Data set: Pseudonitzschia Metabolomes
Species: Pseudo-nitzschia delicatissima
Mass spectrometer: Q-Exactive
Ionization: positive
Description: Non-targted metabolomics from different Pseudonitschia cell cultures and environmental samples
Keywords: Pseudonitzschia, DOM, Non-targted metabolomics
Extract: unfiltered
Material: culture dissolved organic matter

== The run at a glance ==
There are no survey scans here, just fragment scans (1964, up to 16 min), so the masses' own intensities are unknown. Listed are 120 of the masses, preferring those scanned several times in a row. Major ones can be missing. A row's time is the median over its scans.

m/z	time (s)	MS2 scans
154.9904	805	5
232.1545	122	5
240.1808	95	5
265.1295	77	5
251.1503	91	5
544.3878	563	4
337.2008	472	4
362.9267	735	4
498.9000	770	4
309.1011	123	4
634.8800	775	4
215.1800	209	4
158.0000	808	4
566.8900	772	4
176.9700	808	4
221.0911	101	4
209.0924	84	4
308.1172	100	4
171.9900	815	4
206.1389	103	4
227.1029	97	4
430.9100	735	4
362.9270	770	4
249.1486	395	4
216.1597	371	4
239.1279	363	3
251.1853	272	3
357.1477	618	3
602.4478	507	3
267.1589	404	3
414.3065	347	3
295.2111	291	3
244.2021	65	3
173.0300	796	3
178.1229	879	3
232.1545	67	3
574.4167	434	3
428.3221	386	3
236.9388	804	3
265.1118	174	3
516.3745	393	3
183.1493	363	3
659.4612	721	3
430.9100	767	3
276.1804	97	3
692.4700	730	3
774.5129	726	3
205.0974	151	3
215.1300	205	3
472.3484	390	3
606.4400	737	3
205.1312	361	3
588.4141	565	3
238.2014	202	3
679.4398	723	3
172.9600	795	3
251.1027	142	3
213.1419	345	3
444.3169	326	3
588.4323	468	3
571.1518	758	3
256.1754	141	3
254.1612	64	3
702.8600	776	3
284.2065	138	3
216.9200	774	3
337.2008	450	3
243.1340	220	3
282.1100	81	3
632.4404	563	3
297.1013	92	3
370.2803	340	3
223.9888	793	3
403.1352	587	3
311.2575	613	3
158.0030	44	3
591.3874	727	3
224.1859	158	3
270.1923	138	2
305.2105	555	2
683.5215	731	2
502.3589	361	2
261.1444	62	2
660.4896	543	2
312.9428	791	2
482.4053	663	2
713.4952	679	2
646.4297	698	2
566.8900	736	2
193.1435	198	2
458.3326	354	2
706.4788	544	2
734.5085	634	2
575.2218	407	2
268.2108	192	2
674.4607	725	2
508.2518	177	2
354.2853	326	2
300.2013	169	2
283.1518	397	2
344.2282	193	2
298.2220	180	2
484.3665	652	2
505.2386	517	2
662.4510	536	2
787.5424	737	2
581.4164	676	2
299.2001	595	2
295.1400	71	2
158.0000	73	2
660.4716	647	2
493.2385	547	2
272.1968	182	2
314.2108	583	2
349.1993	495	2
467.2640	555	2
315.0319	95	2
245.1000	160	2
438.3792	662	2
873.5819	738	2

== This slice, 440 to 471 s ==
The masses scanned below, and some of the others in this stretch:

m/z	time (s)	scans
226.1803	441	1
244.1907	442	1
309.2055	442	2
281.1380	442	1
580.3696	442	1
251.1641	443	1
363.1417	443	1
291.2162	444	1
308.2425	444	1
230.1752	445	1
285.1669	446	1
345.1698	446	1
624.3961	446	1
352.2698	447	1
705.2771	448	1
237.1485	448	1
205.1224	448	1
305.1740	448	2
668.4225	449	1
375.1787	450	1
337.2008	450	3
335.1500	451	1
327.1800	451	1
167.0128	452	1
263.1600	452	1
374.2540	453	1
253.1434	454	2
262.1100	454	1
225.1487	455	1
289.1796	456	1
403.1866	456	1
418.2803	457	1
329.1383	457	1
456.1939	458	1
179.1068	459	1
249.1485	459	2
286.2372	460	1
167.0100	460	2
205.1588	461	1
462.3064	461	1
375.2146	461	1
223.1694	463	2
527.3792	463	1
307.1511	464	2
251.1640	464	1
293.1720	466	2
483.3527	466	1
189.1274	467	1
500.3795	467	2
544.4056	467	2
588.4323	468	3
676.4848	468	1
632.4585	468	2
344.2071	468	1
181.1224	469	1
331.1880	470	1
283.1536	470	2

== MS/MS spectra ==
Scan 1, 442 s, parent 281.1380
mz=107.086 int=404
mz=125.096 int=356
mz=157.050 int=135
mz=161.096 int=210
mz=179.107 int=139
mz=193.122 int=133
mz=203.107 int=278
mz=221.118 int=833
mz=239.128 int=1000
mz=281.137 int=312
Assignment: Ion C15H21O5+, likely [M+H]+ of C15H20O5; structure open.
Assigned peaks:
  m/z 107.086 C8H11+
  m/z 125.096 C8H13O+
  m/z 157.050 C7H9O4+
  m/z 161.096 C11H13O+
  m/z 179.107 C11H15O2+
  m/z 193.122 C12H17O2+
  m/z 203.107 C13H15O2+
  m/z 221.118 C13H17O3+
  m/z 239.128 C13H19O4+
  m/z 281.137 C15H21O5+ precursor

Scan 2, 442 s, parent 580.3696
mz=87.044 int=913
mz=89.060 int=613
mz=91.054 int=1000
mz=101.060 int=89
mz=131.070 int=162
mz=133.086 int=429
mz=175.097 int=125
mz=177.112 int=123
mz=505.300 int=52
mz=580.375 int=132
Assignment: Tentatively OCCOCCOCCCOCCOCCOCCOCCOCCOCCOCCOCc1ccccc1 or a related isomer (C28H50O11, [M+NH4]+).
Assigned peaks:
  m/z 87.044 C4H7O2+
  m/z 89.060 C4H9O2+
  m/z 91.054 C7H7+
  m/z 101.060 C5H9O2+
  m/z 131.070 C6H11O3+
  m/z 133.086 C6H13O3+
  m/z 175.097 C8H15O4+
  m/z 177.112 C8H17O4+
  m/z 505.300 C25H45O10+
  m/z 580.375 C28H54NO11+ precursor

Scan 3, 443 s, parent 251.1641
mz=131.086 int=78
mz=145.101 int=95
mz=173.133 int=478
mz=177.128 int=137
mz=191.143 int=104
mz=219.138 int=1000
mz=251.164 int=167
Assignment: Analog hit: Methyl jasmonate | CCC=CCC1C(=O)CCC1CC(=O)OC | [M+H]+ | delta +26.0157 | +C2H2. So [M+H]+ of C15H22O3. Likely change: C2H2 more (two carbons and a double bond). Treat the relationship as a lead only.
Assigned peaks:
  m/z 131.086 C10H11+
  m/z 145.101 C11H13+
  m/z 173.133 C13H17+
  m/z 177.128 C12H17O+
  m/z 191.143 C13H19O+
  m/z 219.138 C14H19O2+
  m/z 251.164 C15H23O3+ precursor

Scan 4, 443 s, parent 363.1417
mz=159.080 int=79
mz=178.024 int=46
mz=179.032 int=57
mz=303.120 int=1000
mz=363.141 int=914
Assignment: Ion C17H24NaO7+, likely [M+Na]+ of C17H24O7; structure open.
Assigned peaks:
  m/z 159.080 C11H11O+
  m/z 179.032 C7H8NaO4+
  m/z 303.120 C15H20NaO5+
  m/z 363.141 C17H24NaO7+ precursor

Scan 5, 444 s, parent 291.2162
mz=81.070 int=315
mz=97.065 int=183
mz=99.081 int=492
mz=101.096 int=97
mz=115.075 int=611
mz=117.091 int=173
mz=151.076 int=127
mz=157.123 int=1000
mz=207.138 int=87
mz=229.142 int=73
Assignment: Ion C15H31O5+, likely [M+H]+ of C15H30O5; structure open.
Assigned peaks:
  m/z 81.070 C6H9+
  m/z 97.065 C6H9O+
  m/z 99.081 C6H11O+
  m/z 101.096 C6H13O+
  m/z 115.075 C6H11O2+
  m/z 117.091 C6H13O2+
  m/z 151.076 C9H11O2+
  m/z 157.123 C9H17O2+
  m/z 207.138 C13H19O2+

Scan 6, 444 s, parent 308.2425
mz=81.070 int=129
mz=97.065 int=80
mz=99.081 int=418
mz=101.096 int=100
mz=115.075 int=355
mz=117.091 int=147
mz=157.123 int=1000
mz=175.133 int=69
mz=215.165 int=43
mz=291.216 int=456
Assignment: Appears at about the same time as scan 5, and the two masses fit one molecule, C15H30O5, as [M+H]+ there and [M+NH4]+ here. So this ion is probably C15H34NO5+.
Assigned peaks:
  m/z 81.070 C6H9+
  m/z 97.065 C6H9O+
  m/z 99.081 C6H11O+
  m/z 101.096 C6H13O+
  m/z 115.075 C6H11O2+
  m/z 117.091 C6H13O2+
  m/z 157.123 C9H17O2+
  m/z 175.133 C9H19O3+
  m/z 215.165 C12H23O3+
  m/z 291.216 C15H31O5+

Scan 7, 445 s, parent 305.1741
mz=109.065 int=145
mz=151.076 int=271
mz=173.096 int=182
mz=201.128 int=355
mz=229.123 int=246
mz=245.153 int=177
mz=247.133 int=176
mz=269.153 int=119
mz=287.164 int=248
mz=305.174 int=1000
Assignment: Composition C18H25O4+; not identified further.
Assigned peaks:
  m/z 109.065 C7H9O+
  m/z 151.076 C9H11O2+
  m/z 173.096 C12H13O+
  m/z 201.128 C14H17O+
  m/z 229.123 C15H17O2+
  m/z 245.153 C16H21O2+
  m/z 247.133 C15H19O3+
  m/z 269.153 C18H21O2+
  m/z 287.164 C18H23O3+
  m/z 305.174 C18H25O4+ precursor

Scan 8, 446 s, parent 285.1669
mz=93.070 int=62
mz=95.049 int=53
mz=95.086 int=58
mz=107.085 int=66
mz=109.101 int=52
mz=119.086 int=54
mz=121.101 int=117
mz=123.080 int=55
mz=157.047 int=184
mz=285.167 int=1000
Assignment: Small ions: 121.101 C9H13+, 119.086 C9H11+, 109.101 C8H13+, 107.085 C8H11+, 95.086 C7H11+, 93.070 C7H9+. Formula: undetermined. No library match.

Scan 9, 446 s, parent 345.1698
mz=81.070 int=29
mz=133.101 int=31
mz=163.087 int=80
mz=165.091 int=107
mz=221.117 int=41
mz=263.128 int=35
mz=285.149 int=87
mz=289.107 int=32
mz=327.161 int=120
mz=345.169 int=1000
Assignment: Composition C20H25O5+; not identified further.
Assigned peaks:
  m/z 81.070 C6H9+
  m/z 133.101 C10H13+
  m/z 165.091 C10H13O2+
  m/z 221.117 C13H17O3+
  m/z 263.128 C15H19O4+
  m/z 285.149 C18H21O3+
  m/z 289.107 C16H17O5+
  m/z 345.169 C20H25O5+ precursor

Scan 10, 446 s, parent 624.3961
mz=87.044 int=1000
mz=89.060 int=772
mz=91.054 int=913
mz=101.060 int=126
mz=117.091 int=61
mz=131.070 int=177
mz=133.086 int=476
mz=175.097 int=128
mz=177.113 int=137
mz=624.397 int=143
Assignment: Ion C30H58NO12+, likely [M+NH4]+ of C30H54O12; structure open.
Assigned peaks:
  m/z 87.044 C4H7O2+
  m/z 89.060 C4H9O2+
  m/z 91.054 C7H7+
  m/z 101.060 C5H9O2+
  m/z 117.091 C6H13O2+
  m/z 131.070 C6H11O3+
  m/z 133.086 C6H13O3+
  m/z 175.097 C8H15O4+
  m/z 177.113 C8H17O4+
  m/z 624.397 C30H58NO12+ precursor

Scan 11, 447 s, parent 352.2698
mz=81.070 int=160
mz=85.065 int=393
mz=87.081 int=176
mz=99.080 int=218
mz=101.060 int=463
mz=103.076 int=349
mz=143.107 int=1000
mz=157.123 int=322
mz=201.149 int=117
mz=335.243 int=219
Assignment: Ion C17H38NO6+, likely [M+NH4]+ of C17H34O6; structure open.
Assigned peaks:
  m/z 81.070 C6H9+
  m/z 85.065 C5H9O+
  m/z 87.081 C5H11O+
  m/z 99.080 C6H11O+
  m/z 101.060 C5H9O2+
  m/z 103.076 C5H11O2+
  m/z 143.107 C8H15O2+
  m/z 157.123 C9H17O2+
  m/z 335.243 C17H35O6+

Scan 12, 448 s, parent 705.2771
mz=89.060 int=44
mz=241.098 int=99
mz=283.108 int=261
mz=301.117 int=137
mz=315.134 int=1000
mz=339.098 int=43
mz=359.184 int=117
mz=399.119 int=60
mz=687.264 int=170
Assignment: Ion C36H41N4O11+, likely [M+H]+ of C36H40N4O11; structure open.
Assigned peaks:
  m/z 89.060 C4H9O2+
  m/z 241.098 C14H13N2O2+
  m/z 283.108 C16H15N2O3+
  m/z 301.117 C13H19NO7+•
  m/z 315.134 C17H19N2O4+
  m/z 339.098 C18H15N2O5+
  m/z 359.184 C19H25N3O4+•
  m/z 399.119 C20H19N2O7+

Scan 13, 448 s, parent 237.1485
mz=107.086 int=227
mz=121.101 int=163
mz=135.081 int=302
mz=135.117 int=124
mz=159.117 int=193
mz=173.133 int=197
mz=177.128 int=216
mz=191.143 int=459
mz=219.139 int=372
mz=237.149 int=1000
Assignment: Level 3: related to the [M+H]+ ion of Terrecyclic Acid, C=C1C(=O)CC2C3CCC(C(=O)O)C12CC3(C)C, with -C (-12.0000 Da). That gives C14H20O3 ([M+H]+). The formula is firmer than the structure.
Assigned peaks:
  m/z 107.086 C8H11+
  m/z 121.101 C9H13+
  m/z 135.081 C9H11O+
  m/z 135.117 C10H15+
  m/z 159.117 C12H15+
  m/z 173.133 C13H17+
  m/z 177.128 C12H17O+
  m/z 191.143 C13H19O+
  m/z 219.139 C14H19O2+
  m/z 237.149 C14H21O3+ precursor

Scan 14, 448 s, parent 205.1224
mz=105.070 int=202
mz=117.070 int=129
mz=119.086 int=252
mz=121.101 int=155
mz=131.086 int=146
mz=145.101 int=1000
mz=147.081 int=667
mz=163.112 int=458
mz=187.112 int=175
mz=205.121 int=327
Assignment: Composition C13H17O2+; not identified further.
Assigned peaks:
  m/z 105.070 C8H9+
  m/z 117.070 C9H9+
  m/z 119.086 C9H11+
  m/z 121.101 C9H13+
  m/z 131.086 C10H11+
  m/z 145.101 C11H13+
  m/z 147.081 C10H11O+
  m/z 163.112 C11H15O+
  m/z 187.112 C13H15O+
  m/z 205.121 C13H17O2+ precursor

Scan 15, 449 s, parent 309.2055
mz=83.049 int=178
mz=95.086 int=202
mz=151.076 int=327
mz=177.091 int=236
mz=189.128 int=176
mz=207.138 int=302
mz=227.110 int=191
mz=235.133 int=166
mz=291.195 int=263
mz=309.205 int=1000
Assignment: Composition C18H29O4+; not identified further. This scan alone may not settle the call.
Assigned peaks:
  m/z 83.049 C5H7O+
  m/z 95.086 C7H11+
  m/z 151.076 C9H11O2+
  m/z 177.091 C11H13O2+
  m/z 189.128 C13H17O+
  m/z 207.138 C13H19O2+
  m/z 235.133 C14H19O3+
  m/z 291.195 C18H27O3+
  m/z 309.205 C18H29O4+ precursor

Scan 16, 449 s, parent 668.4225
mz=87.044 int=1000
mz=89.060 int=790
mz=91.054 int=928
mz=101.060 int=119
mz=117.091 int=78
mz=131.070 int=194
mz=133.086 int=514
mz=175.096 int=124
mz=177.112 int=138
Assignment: Best ion formula, uncertain: C32H62NO13+.
Assigned peaks:
  m/z 87.044 C4H7O2+
  m/z 89.060 C4H9O2+
  m/z 91.054 C7H7+
  m/z 101.060 C5H9O2+
  m/z 117.091 C6H13O2+
  m/z 131.070 C6H11O3+
  m/z 133.086 C6H13O3+
  m/z 175.096 C8H15O4+
  m/z 177.112 C8H17O4+

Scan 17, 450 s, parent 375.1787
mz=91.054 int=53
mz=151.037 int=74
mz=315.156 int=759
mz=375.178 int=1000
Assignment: Ion C19H28NaO6+, likely [M+Na]+ of C19H28O6; structure open.
Assigned peaks:
  m/z 91.054 C7H7+
  m/z 151.037 C6H8NaO3+
  m/z 315.156 C17H24NaO4+
  m/z 375.178 C19H28NaO6+ precursor

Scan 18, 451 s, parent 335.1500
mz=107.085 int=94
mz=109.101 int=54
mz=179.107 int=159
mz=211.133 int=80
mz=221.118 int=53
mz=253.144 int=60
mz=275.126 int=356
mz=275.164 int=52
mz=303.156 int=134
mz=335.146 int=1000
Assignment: Small ions: 109.101 C8H13+, 107.085 C8H11+. Formula: undetermined. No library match.

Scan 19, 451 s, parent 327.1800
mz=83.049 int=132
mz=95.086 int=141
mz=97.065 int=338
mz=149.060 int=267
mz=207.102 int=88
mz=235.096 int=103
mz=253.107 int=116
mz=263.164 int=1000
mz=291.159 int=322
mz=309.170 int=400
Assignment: Composition C17H27O6+; not identified further.
Assigned peaks:
  m/z 83.049 C5H7O+
  m/z 95.086 C7H11+
  m/z 97.065 C6H9O+
  m/z 149.060 C9H9O2+
  m/z 207.102 C12H15O3+
  m/z 253.107 C13H17O5+
  m/z 263.164 C16H23O3+
  m/z 291.159 C17H23O4+
  m/z 309.170 C17H25O5+

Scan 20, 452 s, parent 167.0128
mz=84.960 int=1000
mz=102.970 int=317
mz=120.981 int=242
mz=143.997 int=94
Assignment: Reads as inorganic or metal-containing ion.

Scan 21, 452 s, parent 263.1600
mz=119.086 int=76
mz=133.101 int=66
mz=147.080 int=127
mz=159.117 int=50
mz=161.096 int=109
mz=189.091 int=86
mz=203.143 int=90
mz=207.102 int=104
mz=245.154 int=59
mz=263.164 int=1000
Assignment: Formula: undetermined. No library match.

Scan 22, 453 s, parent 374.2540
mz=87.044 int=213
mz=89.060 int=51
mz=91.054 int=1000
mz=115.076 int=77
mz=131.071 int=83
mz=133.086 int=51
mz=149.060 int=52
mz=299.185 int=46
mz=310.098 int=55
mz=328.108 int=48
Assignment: Composition C19H36NO6+; not identified further.
Assigned peaks:
  m/z 87.044 C4H7O2+
  m/z 89.060 C4H9O2+
  m/z 91.054 C7H7+
  m/z 115.076 C6H11O2+
  m/z 131.071 C6H11O3+
  m/z 133.086 C6H13O3+
  m/z 149.060 C9H9O2+
  m/z 299.185 C16H27O5+

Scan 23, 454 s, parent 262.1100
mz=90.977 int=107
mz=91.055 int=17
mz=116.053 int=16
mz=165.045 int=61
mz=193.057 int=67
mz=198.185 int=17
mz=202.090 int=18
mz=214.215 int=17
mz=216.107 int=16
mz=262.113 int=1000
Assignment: Losses from the precursor: C2H4O2 to 202.090, C6H10O4 to 116.053. Small ions: 91.055 C7H7+. Often a marker: 91.055 (benzyl or tropylium); isomers are possible. Formula: undetermined. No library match.

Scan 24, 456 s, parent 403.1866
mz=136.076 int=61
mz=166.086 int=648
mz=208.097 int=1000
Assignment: Ion C21H27N2O6+, likely [M+H]+ of C21H26N2O6; structure open.
Assigned peaks:
  m/z 136.076 C8H10NO+
  m/z 166.086 C9H12NO2+
  m/z 208.097 C11H14NO3+
Ranked candidates for C21H26N2O6 [M+H]+:
  COC(=O)CCc1c(Cc2[nH]c(C=O)c(C)c2CCC(=O)OC)[nH]c(C=O)c1C 0.43
  COC(=O)CCc1c(C=O)[nH]c(Cc2[nH]c(C=O)c(C)c2CCC(=O)OC)c1C (in silico) 0.03
  other 0.54

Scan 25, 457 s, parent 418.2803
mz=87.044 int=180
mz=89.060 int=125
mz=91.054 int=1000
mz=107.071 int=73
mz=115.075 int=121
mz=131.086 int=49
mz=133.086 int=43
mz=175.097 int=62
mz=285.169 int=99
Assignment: Ion C21H40NO7+, likely [M+NH4]+ of C21H36O7; structure open.
Assigned peaks:
  m/z 87.044 C4H7O2+
  m/z 89.060 C4H9O2+
  m/z 91.054 C7H7+
  m/z 107.071 C4H11O3+
  m/z 115.075 C6H11O2+
  m/z 131.086 C10H11+
  m/z 133.086 C6H13O3+
  m/z 175.097 C8H15O4+
  m/z 285.169 C15H25O5+

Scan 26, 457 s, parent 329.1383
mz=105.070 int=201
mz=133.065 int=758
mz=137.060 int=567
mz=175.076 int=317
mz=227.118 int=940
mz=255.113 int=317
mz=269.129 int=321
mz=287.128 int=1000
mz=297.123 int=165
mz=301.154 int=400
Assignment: Ion C19H21O5+, likely [M+H]+ of C19H20O5; structure open.
Assigned peaks:
  m/z 105.070 C8H9+
  m/z 133.065 C9H9O+
  m/z 137.060 C8H9O2+
  m/z 175.076 C11H11O2+
  m/z 287.128 C17H19O4+
Ranked candidates for C19H20O5 [M+H]+:
  1-[4-[3-(4-acetylphenoxy)-2-hydroxypropoxy]phenyl]ethanone, CC(=O)c1ccc(OCC(O)COc2ccc(C(C)=O)cc2)cc1 0.20
  1-[2-[3-(2-acetylphenoxy)-2-hydroxypropoxy]phenyl]ethanone, CC(=O)c1ccccc1OCC(O)COc1ccccc1C(C)=O 0.06
  other 0.74

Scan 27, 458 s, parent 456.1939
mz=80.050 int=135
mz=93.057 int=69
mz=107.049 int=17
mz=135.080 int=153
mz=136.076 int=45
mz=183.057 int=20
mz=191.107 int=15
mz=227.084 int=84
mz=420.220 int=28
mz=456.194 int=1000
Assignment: Small ions: 136.076 C8H10NO+, 135.080 C9H11O+, 107.049 C7H7O+, 80.050 C5H6N+. Often a marker: 136.076 (tyrosine immonium); isomers are possible. Formula: undetermined. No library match.

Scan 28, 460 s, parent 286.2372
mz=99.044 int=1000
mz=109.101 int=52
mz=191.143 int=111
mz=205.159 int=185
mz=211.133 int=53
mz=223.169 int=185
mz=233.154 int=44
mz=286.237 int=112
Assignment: Best ion formula, uncertain: C16H32NO3+. This scan alone may not settle the call.
Assigned peaks:
  m/z 99.044 C5H7O2+
  m/z 109.101 C8H13+
  m/z 191.143 C13H19O+
  m/z 205.159 C14H21O+
  m/z 223.169 C14H23O2+
  m/z 286.237 C16H32NO3+ precursor

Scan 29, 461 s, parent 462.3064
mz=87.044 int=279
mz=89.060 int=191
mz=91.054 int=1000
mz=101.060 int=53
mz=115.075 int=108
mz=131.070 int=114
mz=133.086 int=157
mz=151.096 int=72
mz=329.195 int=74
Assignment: Ion C23H44NO8+, likely [M+NH4]+ of C23H40O8; structure open.
Assigned peaks:
  m/z 87.044 C4H7O2+
  m/z 89.060 C4H9O2+
  m/z 91.054 C7H7+
  m/z 101.060 C5H9O2+
  m/z 115.075 C6H11O2+
  m/z 131.070 C6H11O3+
  m/z 133.086 C6H13O3+
  m/z 151.096 C6H15O4+
  m/z 329.195 C17H29O6+

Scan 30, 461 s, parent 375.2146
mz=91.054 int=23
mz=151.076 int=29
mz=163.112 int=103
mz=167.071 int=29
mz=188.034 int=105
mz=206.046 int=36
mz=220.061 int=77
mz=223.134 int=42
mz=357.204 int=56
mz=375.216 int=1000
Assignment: Best ion formula, uncertain: C20H32NaO5+.
Assigned peaks:
  m/z 91.054 C7H7+
  m/z 151.076 C9H11O2+
  m/z 163.112 C11H15O+
  m/z 167.071 C9H11O3+
  m/z 223.134 C13H19O3+
  m/z 357.204 C20H30NaO4+
  m/z 375.216 C20H32NaO5+ precursor
Ranked candidates for C20H32O5 [M+Na]+:
  PGI2, CCCCCC(O)C=CC1C(O)CC2OC(=CCCCC(=O)O)CC21 0.34
  Thromboxane A2, CCCCCC(O)C=CC1OC2CC(O2)C1CC=CCCCC(=O)O 0.17
  Prostaglandin H2, CCCCCC(O)C=CC1C2CC(OO2)C1CC=CCCCC(=O)O 0.10
  other 0.39

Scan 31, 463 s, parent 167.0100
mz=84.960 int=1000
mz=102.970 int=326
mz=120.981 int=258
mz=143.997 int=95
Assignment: Reads as calcium adduct ion (CaC3H8N2O2Na+).

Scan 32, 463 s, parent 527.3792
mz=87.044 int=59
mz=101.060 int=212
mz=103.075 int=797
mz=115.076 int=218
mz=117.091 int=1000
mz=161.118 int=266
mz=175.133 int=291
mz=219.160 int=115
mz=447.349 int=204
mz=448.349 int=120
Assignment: Level 3: related to the [M+H]+ ion of PPG (8), CC(O)COC(C)COC(C)COC(C)COC(C)COC(C)COC(C)COC(C)CO, with +C2H4O (+44.0262 Da). So [M+H]+ of C26H54O10. The formula is firmer than the structure.
Assigned peaks:
  m/z 101.060 C5H9O2+
  m/z 103.075 C5H11O2+
  m/z 115.076 C6H11O2+
  m/z 117.091 C6H13O2+
  m/z 161.118 C8H17O3+
  m/z 175.133 C9H19O3+
  m/z 219.160 C11H23O4+

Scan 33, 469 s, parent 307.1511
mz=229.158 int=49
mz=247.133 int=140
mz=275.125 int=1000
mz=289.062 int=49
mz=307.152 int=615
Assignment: Ion C15H24NaO5+, likely [M+Na]+ of C15H24O5; structure open. This scan alone may not settle the call.
Assigned peaks:
  m/z 247.133 C15H19O3+
  m/z 275.125 C14H20NaO4+
  m/z 307.152 C15H24NaO5+ precursor

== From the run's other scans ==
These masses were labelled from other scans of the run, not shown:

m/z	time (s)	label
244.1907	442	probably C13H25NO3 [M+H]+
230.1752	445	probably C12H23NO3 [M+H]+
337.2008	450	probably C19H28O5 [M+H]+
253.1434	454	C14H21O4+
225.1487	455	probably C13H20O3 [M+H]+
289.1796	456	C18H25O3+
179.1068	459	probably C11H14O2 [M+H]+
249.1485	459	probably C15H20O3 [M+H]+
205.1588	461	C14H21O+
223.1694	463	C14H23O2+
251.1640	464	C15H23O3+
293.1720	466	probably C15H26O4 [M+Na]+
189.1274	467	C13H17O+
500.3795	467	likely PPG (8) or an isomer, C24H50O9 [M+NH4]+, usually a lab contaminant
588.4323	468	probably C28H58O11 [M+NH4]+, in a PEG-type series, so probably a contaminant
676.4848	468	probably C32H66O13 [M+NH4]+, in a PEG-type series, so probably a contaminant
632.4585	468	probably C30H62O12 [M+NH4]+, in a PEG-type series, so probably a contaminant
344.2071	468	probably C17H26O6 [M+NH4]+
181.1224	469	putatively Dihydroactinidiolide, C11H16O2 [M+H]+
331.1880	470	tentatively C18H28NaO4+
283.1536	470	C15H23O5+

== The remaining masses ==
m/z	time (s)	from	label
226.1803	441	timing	probably [M+H-H2O]+ of the molecule that gives 244.1907 (C13H25NO3)
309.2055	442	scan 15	probably C18H29O4+
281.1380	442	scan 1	probably C15H20O5 [M+H]+
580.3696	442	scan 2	tentatively OCCOCCOCCCOCCOCCOCCOCCOCCOCCOCCOCc1ccccc1 or an isomer, C28H50O11 [M+NH4]+, usually a lab contaminant
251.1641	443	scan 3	probably C15H22O3 [M+H]+
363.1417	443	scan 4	probably C17H24O7 [M+Na]+
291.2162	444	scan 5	probably C15H30O5 [M+H]+
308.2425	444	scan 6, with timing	probably [M+NH4]+ of the molecule that gives 291.2162 (C15H30O5)
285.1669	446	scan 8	unknown
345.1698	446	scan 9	C20H25O5+
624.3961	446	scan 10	probably C30H54O12 [M+NH4]+, in a PEG-type series, so probably a contaminant
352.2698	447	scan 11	probably C17H34O6 [M+NH4]+
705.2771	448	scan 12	probably C36H40N4O11 [M+H]+
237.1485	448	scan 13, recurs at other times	probably C14H20O3 [M+H]+ (perhaps background, or a peak's tail)
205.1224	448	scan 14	C13H17O2+
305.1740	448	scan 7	C18H25O4+
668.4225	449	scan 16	tentatively C32H62NO13+, in a PEG-type series, so probably a contaminant
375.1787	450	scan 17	probably C19H28O6 [M+Na]+
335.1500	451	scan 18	unknown
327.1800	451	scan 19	C17H27O6+
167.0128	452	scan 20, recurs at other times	probably an inorganic or metal-containing ion (perhaps background, or a peak's tail)
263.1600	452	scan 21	unknown
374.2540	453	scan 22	C19H36NO6+
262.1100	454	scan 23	unknown
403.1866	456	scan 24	probably C21H26N2O6 [M+H]+
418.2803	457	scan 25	probably C21H36O7 [M+NH4]+
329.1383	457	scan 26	probably C19H20O5 [M+H]+
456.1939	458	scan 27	unknown
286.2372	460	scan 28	tentatively C16H32NO3+
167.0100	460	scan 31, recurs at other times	probably a calcium adduct ion (perhaps background, or a peak's tail)
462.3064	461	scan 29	probably C23H40O8 [M+NH4]+
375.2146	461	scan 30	tentatively C20H32NaO5+
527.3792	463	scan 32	probably C26H54O10 [M+H]+
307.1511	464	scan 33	probably C15H24O5 [M+Na]+
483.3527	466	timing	probably [M+H]+ of the molecule that gives 500.3795 (likely PPG (8) or an isomer), usually a lab contaminant
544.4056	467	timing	probably [M+NH4]+ of the molecule that gives 527.3792 (C26H54O10)

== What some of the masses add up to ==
- At 442 s, 2 masses probably come from one molecule, C13H25NO3: 244.1907 [M+H]+ and 226.1803 [M+H-H2O]+.
- At 444 s, 2 masses probably come from one molecule, C15H30O5: 291.2162 [M+H]+ and 308.2425 [M+NH4]+.
- At 463 s, 2 masses probably come from one molecule, C26H54O10: 527.3792 [M+H]+ and 544.4056 [M+NH4]+.
- At 467 s, 2 masses probably come from one molecule, likely PPG (8) or an isomer (C24H50O9), usually a lab contaminant: 500.3795 [M+NH4]+ and 483.3527 [M+H]+.